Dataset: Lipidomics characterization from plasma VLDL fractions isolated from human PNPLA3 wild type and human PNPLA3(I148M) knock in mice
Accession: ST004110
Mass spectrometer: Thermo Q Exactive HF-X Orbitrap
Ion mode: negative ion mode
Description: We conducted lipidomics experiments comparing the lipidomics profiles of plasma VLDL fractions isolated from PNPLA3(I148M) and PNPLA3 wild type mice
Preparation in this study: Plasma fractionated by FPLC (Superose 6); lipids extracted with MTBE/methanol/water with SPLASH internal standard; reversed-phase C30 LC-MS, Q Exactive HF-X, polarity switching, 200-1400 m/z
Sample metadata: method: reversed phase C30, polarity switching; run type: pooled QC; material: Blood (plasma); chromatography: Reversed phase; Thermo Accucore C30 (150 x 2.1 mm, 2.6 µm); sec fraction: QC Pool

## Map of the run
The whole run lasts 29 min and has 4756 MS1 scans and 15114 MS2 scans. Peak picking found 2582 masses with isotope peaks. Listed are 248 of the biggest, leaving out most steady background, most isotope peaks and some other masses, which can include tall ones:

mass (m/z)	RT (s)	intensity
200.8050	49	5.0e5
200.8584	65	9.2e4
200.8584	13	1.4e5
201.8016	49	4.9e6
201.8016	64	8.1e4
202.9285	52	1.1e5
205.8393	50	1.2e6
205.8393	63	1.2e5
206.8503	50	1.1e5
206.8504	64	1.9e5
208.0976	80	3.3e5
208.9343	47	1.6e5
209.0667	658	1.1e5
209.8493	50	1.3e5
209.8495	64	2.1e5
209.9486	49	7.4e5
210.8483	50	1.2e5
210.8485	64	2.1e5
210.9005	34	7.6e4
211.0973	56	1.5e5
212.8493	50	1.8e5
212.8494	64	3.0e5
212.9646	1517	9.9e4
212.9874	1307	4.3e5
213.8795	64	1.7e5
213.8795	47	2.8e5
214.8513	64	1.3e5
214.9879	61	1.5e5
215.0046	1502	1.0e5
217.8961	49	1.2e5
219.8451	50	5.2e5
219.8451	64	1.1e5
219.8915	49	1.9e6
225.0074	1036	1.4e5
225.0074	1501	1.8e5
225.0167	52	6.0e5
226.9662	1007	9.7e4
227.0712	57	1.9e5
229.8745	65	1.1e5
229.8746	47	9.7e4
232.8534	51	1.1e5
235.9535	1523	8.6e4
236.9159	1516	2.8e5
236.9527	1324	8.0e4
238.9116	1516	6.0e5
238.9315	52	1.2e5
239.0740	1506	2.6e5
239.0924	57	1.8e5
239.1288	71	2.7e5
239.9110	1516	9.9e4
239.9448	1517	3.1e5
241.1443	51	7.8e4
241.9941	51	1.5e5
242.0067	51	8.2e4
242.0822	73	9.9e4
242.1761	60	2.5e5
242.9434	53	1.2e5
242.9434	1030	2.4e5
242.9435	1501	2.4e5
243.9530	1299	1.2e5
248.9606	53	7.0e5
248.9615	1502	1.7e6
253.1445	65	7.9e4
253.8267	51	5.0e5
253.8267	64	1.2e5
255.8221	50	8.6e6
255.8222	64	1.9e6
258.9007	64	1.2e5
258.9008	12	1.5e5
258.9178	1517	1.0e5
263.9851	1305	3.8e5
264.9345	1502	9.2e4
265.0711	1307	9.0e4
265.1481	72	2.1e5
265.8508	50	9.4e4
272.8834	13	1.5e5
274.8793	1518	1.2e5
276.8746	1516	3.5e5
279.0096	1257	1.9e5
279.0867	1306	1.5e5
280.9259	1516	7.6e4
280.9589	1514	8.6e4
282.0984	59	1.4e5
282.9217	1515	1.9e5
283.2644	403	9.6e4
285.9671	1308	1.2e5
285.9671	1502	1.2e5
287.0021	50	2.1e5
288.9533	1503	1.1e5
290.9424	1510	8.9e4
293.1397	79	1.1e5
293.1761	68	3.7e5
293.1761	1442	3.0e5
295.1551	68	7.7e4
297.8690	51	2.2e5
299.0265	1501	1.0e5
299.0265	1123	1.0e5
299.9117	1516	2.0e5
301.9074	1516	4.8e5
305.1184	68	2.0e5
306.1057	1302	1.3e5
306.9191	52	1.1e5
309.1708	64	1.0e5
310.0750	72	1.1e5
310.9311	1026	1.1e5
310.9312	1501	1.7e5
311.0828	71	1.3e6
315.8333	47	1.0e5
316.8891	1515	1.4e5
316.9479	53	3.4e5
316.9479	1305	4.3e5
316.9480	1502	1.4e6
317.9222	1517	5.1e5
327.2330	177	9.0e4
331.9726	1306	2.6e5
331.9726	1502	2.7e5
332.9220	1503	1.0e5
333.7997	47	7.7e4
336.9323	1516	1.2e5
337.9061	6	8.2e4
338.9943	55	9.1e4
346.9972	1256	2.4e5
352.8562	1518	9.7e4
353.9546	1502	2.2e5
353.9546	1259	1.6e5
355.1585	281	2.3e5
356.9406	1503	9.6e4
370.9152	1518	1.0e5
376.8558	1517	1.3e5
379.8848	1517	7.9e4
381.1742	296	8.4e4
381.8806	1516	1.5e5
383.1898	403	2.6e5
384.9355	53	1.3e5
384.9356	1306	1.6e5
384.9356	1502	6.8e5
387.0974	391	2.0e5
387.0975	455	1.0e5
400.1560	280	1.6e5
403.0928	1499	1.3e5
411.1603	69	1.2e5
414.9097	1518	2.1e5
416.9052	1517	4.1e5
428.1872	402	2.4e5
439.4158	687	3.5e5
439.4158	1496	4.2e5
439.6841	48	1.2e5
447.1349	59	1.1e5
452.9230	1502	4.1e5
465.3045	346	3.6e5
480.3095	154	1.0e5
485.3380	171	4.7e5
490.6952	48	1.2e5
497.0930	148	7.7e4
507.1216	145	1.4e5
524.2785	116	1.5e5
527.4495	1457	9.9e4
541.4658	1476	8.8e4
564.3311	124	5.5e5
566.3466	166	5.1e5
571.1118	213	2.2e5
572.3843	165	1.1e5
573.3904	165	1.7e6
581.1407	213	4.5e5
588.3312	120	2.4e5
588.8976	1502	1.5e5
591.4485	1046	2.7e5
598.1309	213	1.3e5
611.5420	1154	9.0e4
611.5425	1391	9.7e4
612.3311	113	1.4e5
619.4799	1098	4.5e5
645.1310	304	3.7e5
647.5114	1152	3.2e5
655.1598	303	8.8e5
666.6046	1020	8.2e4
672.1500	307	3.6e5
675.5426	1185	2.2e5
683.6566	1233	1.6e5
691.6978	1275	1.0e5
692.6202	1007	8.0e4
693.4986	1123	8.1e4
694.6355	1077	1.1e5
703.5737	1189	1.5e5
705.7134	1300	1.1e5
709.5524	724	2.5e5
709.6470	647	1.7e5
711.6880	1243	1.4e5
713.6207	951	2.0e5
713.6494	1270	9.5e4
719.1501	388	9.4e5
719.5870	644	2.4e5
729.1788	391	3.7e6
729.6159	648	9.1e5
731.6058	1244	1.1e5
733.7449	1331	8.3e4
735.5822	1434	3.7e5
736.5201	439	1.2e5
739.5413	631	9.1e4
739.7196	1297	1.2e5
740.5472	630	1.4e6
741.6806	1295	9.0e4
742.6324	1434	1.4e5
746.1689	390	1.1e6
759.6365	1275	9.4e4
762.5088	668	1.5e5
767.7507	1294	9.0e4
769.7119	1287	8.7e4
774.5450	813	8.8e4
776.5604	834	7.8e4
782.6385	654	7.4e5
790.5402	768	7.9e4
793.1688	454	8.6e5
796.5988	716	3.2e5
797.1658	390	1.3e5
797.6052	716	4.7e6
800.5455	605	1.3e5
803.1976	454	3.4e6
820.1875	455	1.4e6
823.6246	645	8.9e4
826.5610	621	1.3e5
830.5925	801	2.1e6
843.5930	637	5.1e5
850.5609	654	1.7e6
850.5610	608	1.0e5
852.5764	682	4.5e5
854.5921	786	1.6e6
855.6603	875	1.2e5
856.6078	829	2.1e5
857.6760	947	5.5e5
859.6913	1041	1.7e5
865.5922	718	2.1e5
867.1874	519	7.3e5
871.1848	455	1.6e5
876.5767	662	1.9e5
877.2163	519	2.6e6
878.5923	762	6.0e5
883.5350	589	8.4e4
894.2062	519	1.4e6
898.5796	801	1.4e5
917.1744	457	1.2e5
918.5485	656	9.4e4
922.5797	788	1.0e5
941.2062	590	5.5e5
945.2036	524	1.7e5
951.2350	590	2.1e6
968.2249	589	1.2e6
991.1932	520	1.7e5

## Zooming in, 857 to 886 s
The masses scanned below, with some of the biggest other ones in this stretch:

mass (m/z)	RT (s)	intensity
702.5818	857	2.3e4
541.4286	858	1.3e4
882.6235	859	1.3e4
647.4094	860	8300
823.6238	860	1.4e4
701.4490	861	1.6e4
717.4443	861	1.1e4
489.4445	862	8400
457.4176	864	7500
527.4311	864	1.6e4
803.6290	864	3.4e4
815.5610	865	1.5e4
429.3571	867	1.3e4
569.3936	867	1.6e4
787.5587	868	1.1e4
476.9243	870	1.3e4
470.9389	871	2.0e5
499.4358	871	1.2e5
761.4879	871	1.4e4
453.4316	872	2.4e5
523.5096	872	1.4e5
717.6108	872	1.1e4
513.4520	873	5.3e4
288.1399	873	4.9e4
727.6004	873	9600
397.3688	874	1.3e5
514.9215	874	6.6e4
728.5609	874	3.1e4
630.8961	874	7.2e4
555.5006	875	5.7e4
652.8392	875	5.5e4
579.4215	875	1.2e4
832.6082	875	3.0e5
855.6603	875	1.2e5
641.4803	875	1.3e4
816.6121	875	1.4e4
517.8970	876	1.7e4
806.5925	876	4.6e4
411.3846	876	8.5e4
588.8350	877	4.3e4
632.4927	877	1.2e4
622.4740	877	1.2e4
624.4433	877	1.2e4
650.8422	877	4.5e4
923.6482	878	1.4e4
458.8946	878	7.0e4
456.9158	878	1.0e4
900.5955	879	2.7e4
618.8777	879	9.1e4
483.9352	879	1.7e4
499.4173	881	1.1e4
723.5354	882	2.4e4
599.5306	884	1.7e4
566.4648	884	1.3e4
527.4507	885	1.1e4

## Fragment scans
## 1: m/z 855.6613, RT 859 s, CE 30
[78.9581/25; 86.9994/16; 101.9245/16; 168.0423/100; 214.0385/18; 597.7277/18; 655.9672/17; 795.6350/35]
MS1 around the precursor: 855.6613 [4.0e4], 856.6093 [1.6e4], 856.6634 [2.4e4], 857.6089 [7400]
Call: sphingomyelin; SM 42:3;O2; C47H91N2O6P; [M+HCOO]-.
Peak formulas, by exact mass: 78.9581 = O3P-; 168.0423 = C4H11NO4P-; 214.0385 = C11H6N2O3-•; 795.6350 = C46H88N2O6P-

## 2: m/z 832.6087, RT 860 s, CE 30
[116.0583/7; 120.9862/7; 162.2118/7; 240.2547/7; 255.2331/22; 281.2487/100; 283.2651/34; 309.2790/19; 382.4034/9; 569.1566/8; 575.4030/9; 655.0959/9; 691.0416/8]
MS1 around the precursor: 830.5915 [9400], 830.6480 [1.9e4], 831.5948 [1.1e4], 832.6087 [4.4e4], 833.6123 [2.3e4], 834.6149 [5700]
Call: Likely formula C44H86NO8P ([M+HCOO]-, ion C45H87NO10P-). Estimated probability 0.79.
Peak formulas, by exact mass: 255.2331 = C16H31O2-; 281.2487 = C18H33O2-; 309.2790 = C20H37O2-

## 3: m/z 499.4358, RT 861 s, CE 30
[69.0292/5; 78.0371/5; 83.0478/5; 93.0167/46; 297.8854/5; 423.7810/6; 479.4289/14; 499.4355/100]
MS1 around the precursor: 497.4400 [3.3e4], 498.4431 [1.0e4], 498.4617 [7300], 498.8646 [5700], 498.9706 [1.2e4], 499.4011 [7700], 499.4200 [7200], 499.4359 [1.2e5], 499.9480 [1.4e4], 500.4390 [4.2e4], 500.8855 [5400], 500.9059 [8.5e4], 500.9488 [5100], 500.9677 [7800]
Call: Ion formula probably C30H59O5-. Another ion of the same compound would help confirm this.

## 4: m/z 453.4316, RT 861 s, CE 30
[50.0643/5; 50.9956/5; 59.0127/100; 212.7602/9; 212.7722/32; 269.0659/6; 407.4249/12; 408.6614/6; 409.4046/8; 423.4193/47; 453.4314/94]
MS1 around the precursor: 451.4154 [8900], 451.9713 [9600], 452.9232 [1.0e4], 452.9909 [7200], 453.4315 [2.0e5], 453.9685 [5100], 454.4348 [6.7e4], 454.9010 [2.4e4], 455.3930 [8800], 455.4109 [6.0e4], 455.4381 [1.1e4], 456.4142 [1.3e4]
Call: Composition C29H57O3-; not identified further.

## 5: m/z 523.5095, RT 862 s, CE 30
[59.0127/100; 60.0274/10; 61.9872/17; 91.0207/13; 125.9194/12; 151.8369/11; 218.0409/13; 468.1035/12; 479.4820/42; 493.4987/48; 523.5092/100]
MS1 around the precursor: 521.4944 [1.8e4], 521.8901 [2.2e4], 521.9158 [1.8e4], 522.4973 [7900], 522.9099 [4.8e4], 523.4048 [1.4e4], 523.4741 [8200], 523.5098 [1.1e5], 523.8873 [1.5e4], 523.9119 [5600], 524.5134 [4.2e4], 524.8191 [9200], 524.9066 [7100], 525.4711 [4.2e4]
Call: Composition C34H67O3-; not identified further.

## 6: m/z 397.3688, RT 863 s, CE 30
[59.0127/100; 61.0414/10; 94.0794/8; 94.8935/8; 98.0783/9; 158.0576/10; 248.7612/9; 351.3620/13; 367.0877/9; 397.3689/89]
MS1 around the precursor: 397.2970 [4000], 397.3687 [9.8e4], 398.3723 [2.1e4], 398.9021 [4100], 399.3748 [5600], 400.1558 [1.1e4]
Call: Ion formula probably C25H49O3-.

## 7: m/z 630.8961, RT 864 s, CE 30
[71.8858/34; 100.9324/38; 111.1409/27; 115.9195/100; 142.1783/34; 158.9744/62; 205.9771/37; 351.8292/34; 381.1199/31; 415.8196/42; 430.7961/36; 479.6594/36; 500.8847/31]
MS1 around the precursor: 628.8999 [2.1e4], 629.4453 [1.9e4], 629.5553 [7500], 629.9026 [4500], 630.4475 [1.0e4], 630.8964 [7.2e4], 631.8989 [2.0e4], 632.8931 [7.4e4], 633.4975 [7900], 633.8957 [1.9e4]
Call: Likely inorganic or metal-containing ion. Estimated probability 0.65.

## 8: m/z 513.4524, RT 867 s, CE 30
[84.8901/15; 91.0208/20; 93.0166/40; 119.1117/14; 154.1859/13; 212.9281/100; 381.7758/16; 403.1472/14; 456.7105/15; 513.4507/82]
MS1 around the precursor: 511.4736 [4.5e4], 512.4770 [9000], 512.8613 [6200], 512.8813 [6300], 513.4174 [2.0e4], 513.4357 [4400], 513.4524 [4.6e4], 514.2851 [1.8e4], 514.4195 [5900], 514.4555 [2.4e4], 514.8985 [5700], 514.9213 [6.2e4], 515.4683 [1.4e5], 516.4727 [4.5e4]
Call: Composition C31H61O5-; not identified further. Another ion of the same compound would help confirm this. Some main peaks are unassigned, so the spectrum may be mixed.

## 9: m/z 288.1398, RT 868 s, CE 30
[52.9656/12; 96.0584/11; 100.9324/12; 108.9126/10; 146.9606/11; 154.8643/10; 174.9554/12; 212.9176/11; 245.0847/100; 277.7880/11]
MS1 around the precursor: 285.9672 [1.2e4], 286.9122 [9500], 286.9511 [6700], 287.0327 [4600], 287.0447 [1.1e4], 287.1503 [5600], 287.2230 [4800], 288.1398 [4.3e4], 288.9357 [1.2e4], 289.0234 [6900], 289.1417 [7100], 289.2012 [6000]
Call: Candidate ion formulas, none certain: C20H18NO- 0.27.

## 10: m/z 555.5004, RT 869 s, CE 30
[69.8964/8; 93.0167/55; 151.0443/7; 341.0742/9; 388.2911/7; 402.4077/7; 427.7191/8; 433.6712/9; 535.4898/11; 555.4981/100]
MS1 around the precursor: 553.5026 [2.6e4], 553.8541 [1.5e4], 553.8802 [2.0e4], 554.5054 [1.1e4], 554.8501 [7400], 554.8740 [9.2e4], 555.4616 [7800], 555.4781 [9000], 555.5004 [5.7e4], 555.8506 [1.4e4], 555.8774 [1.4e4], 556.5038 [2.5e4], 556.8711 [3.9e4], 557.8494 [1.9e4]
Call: Ion formula probably C34H67O5-. Another ion of the same compound would help confirm this.

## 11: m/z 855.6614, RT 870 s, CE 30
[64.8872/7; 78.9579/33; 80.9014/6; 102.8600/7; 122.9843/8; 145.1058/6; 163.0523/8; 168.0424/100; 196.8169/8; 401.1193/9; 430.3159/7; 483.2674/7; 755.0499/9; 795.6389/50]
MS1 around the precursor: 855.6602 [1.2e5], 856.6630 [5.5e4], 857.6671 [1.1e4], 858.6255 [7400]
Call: Lipid: SM 42:3;O2 (C47H91N2O6P, [M+HCOO]-).
Peak formulas, by exact mass: 78.9579 = O3P-; 122.9843 = C2H4O4P-; 163.0523 = C6H12O3P-; 168.0424 = C4H11NO4P-; 795.6389 = C46H88N2O6P-

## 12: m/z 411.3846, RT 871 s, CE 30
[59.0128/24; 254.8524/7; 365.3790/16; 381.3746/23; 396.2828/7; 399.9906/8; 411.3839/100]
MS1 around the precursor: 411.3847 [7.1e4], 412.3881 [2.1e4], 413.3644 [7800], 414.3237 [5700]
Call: Composition C26H51O3-; not identified further.

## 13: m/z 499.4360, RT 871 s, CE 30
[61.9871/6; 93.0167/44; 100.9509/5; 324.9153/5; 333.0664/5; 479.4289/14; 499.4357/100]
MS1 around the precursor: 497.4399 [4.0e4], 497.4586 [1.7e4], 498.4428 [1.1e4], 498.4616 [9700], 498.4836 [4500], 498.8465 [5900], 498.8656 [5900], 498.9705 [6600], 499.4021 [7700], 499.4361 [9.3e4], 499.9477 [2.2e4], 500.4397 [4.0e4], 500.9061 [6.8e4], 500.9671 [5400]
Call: Ion formula probably C30H59O5-. Another ion of the same compound would help confirm this.

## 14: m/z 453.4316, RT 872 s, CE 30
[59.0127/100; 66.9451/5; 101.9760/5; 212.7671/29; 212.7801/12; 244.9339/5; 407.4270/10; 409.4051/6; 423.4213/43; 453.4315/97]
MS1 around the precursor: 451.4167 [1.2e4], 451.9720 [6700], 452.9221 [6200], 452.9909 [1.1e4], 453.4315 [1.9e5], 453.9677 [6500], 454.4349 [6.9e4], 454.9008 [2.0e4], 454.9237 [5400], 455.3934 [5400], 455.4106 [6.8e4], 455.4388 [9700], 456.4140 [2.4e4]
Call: Composition C29H57O3-; not identified further.

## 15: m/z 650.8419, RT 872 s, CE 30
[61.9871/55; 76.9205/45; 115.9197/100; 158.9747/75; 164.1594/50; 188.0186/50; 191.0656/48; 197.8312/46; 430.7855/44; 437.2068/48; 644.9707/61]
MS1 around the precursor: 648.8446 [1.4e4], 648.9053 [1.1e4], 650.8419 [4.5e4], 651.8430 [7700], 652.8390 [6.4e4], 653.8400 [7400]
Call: Likely inorganic or metal-containing ion. Estimated probability 0.65.

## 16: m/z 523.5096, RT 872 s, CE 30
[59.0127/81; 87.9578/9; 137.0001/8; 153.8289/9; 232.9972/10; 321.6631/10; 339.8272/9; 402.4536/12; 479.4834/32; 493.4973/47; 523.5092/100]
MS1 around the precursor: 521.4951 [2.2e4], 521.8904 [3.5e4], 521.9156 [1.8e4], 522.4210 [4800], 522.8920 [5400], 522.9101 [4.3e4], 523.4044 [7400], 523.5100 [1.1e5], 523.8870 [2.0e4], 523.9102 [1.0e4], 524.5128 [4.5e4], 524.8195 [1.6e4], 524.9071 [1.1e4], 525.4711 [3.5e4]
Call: Composition C34H67O3-; not identified further.

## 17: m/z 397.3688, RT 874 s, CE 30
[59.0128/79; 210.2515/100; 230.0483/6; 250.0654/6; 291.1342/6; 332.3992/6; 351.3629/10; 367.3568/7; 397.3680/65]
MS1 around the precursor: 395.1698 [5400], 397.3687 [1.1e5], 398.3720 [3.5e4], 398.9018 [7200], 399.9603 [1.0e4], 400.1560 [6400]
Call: Ion formula probably C25H49O3-. A better scan would help confirm this.

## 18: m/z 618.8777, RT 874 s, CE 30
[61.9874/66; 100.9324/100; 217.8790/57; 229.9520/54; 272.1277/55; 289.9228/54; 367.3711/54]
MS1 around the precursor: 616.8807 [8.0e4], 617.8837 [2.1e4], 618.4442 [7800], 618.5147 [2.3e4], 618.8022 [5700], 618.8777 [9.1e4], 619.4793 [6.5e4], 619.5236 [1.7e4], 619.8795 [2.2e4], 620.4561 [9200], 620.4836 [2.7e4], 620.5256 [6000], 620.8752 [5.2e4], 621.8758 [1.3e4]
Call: Likely inorganic or metal-containing ion. Estimated probability 0.65.

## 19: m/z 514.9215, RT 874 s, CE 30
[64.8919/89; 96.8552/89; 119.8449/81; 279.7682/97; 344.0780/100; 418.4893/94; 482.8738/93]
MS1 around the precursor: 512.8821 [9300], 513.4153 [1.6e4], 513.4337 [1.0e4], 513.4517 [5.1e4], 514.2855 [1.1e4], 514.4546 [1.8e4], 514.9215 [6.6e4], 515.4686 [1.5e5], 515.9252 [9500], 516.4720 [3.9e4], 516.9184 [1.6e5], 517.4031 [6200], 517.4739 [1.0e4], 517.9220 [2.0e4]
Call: Likely inorganic or metal-containing ion. Estimated probability 0.65.

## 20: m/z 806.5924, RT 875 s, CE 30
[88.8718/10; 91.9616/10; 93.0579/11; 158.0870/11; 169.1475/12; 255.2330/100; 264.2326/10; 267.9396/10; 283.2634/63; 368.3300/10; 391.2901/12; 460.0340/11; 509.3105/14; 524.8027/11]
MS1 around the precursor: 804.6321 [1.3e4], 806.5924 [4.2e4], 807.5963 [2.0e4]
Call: Probably PC 34:0, C42H84NO8P, as [M+HCOO]-. Estimated probability 0.74.
Peak formulas, by exact mass: 93.0579 = C6H7N-•; 255.2330 = C16H31O2-; 264.2326 = C17H30NO-; 283.2634 = C18H35O2-

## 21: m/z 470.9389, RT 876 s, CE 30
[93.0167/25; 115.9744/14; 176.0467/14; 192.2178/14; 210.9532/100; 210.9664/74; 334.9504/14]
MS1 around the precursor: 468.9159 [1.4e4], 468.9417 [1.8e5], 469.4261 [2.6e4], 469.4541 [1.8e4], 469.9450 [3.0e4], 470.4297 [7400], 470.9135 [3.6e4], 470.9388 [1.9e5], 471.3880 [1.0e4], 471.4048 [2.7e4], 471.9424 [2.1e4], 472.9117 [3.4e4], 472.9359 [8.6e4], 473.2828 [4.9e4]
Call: Likely inorganic or metal-containing ion. Estimated probability 0.65.

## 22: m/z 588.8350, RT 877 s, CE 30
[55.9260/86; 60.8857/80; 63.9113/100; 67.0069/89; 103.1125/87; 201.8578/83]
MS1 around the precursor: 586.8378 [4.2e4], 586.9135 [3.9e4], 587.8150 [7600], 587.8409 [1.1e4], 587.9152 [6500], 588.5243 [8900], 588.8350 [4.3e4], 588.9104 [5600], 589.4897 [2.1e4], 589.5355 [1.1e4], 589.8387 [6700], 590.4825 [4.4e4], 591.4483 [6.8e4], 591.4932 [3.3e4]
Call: Likely inorganic or metal-containing ion. Estimated probability 0.65.

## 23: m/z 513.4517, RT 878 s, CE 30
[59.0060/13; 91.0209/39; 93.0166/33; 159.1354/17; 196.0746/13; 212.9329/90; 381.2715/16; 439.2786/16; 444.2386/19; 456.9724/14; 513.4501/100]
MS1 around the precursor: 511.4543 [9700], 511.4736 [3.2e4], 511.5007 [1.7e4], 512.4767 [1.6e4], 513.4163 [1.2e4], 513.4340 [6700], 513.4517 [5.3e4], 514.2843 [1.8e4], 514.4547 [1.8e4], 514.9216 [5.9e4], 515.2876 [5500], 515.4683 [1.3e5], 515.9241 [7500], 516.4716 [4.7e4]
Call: Ion formula probably C31H61O5-. Another ion of the same compound would help confirm this. Some main peaks are unassigned, so the spectrum may be mixed.

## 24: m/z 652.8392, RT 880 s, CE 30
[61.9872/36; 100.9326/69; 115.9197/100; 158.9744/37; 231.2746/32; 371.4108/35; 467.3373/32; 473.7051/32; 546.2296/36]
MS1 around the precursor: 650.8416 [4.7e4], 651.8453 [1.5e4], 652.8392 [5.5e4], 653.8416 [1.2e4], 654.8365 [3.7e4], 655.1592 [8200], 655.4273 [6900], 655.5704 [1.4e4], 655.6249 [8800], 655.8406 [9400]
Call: Likely inorganic or metal-containing ion. Estimated probability 0.65.

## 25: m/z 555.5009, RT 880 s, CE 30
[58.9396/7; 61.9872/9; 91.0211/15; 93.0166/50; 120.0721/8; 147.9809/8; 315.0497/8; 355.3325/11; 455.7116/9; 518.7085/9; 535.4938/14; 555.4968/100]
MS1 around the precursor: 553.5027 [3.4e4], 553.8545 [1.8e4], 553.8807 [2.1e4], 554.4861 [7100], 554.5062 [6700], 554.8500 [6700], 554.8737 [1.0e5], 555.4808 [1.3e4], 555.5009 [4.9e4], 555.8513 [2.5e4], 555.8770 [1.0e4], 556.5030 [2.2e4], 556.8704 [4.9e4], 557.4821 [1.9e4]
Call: Ion formula probably C34H67O5-. Another ion of the same compound would help confirm this.

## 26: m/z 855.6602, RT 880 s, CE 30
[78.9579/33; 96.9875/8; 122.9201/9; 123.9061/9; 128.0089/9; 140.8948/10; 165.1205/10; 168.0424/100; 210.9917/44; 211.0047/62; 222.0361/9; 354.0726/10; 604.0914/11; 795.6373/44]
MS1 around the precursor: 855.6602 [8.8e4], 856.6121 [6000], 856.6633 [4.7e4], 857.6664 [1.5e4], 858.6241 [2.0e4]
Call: Fragments are those of a sphingomyelin. Mass fits SM 42:3;O2, C47H91N2O6P, as [M+HCOO]-.
Peak formulas, by exact mass: 168.0424 = C4H11NO4P-; 210.9917 = C7H4N2O4P-; 795.6373 = C46H88N2O6P-

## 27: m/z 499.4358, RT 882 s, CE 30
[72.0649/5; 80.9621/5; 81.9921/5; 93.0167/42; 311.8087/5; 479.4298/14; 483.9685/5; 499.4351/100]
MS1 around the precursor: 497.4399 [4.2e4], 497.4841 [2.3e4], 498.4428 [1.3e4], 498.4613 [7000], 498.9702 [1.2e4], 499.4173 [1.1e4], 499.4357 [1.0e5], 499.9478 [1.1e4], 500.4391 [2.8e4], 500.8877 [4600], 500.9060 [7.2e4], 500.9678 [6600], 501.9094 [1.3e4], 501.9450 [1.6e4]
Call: Ion formula probably C30H59O5-. Another ion of the same compound would help confirm this.

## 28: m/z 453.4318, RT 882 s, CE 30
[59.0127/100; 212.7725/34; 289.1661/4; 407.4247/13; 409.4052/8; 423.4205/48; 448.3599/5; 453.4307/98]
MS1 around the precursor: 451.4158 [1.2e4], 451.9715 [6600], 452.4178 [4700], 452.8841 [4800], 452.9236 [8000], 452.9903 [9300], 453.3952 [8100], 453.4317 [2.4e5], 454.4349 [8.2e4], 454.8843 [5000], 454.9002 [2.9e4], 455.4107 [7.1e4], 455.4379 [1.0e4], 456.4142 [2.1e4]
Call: Composition C29H57O3-; not identified further.

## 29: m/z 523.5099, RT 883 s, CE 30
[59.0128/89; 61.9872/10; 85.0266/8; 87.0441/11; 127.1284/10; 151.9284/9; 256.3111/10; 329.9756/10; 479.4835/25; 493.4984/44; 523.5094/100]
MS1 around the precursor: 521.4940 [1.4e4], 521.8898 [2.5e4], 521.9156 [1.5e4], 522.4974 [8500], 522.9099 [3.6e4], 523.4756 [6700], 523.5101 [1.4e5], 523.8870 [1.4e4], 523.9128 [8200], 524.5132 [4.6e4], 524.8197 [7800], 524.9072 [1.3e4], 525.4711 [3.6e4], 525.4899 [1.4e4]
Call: Composition C34H67O3-; not identified further. Estimated probability 0.97.
Peak formulas, by exact mass: 59.0128 = C2H3O2-; 87.0441 = C4H7O2-; 479.4835 = C32H63O2-; 493.4984 = C33H65O2-; 523.5094 = precursor

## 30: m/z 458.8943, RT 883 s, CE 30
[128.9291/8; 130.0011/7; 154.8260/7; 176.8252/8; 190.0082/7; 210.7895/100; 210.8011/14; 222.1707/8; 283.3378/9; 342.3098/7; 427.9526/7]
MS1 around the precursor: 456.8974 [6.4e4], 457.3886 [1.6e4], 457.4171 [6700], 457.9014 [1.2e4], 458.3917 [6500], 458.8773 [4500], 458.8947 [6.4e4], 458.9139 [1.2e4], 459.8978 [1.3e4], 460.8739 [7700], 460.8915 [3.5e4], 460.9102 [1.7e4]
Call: Likely inorganic or metal-containing ion. Estimated probability 0.65.

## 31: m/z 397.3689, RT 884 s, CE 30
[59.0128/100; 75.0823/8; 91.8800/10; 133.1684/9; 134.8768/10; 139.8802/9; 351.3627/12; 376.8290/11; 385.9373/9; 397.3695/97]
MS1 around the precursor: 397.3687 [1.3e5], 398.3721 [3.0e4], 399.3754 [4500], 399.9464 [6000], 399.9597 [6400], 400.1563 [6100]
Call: Ion formula probably C25H49O3-. Estimated probability 0.76.
Peak formulas, by exact mass: 59.0128 = C2H3O2-; 75.0823 = C4H11O-; 351.3627 = C24H47O-; 397.3695 = precursor

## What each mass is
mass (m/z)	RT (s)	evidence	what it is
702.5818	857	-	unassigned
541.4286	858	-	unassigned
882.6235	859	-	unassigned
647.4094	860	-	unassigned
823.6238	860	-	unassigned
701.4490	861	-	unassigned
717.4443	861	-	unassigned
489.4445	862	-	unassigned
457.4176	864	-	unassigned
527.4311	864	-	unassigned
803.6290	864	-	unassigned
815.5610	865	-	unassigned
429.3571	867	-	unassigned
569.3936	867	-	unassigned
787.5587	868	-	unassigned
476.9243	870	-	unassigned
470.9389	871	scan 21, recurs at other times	probably an inorganic or metal-containing ion (perhaps background, or a peak's tail)
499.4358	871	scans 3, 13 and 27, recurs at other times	tentatively C30H59O5- (perhaps background, or a peak's tail)
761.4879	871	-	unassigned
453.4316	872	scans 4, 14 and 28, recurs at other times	probably C29H57O3- (perhaps background, or a peak's tail)
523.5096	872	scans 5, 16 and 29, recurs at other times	probably C34H67O3- (perhaps background, or a peak's tail)
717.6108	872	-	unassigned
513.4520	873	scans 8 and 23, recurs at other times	probably C31H61O5- (the spectrum may be mixed) (perhaps background, or a peak's tail)
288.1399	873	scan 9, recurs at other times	unassigned (perhaps background, or a peak's tail)
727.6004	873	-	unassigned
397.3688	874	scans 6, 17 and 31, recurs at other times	tentatively C25H49O3- (perhaps background, or a peak's tail)
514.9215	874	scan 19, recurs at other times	probably an inorganic or metal-containing ion (perhaps background, or a peak's tail)
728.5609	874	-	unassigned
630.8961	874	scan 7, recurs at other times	probably an inorganic or metal-containing ion (perhaps background, or a peak's tail)
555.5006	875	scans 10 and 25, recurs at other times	tentatively C34H67O5- (perhaps background, or a peak's tail)
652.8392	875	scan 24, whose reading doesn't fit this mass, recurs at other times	unassigned (perhaps background, or a peak's tail)
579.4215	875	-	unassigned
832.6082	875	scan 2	probably C44H86NO8P [M+HCOO]-
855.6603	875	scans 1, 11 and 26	SM 42:3;O2, C47H91N2O6P [M+HCOO]-
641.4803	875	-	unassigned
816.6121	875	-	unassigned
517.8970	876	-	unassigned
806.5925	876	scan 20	likely PC 34:0, C42H84NO8P [M+HCOO]-
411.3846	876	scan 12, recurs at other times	probably C26H51O3- (perhaps background, or a peak's tail)
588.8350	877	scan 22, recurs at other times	probably an inorganic or metal-containing ion (perhaps background, or a peak's tail)
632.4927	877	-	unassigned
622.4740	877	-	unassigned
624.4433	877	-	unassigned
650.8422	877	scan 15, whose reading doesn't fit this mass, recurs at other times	unassigned (perhaps background, or a peak's tail)
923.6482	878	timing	probably [M+HCOO+HCOONa]- of the molecule that gives 855.6603 (SM 42:3;O2)
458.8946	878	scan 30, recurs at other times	probably an inorganic or metal-containing ion (perhaps background, or a peak's tail)
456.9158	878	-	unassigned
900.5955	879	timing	probably [M+HCOO+HCOONa]- of the molecule that gives 832.6082 (C44H86NO8P)
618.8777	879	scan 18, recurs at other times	probably an inorganic or metal-containing ion (perhaps background, or a peak's tail)
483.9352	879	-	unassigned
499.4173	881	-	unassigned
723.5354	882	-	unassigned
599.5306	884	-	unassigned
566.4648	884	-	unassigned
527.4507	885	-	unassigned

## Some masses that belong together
- At 875 s, 2 masses probably come from one molecule, SM 42:3;O2 (C47H91N2O6P): 855.6603 [M+HCOO]- and 923.6482 [M+HCOO+HCOONa]-.
- At 875 s, 2 masses probably come from one molecule, C44H86NO8P: 832.6082 [M+HCOO]- and 900.5955 [M+HCOO+HCOONa]-.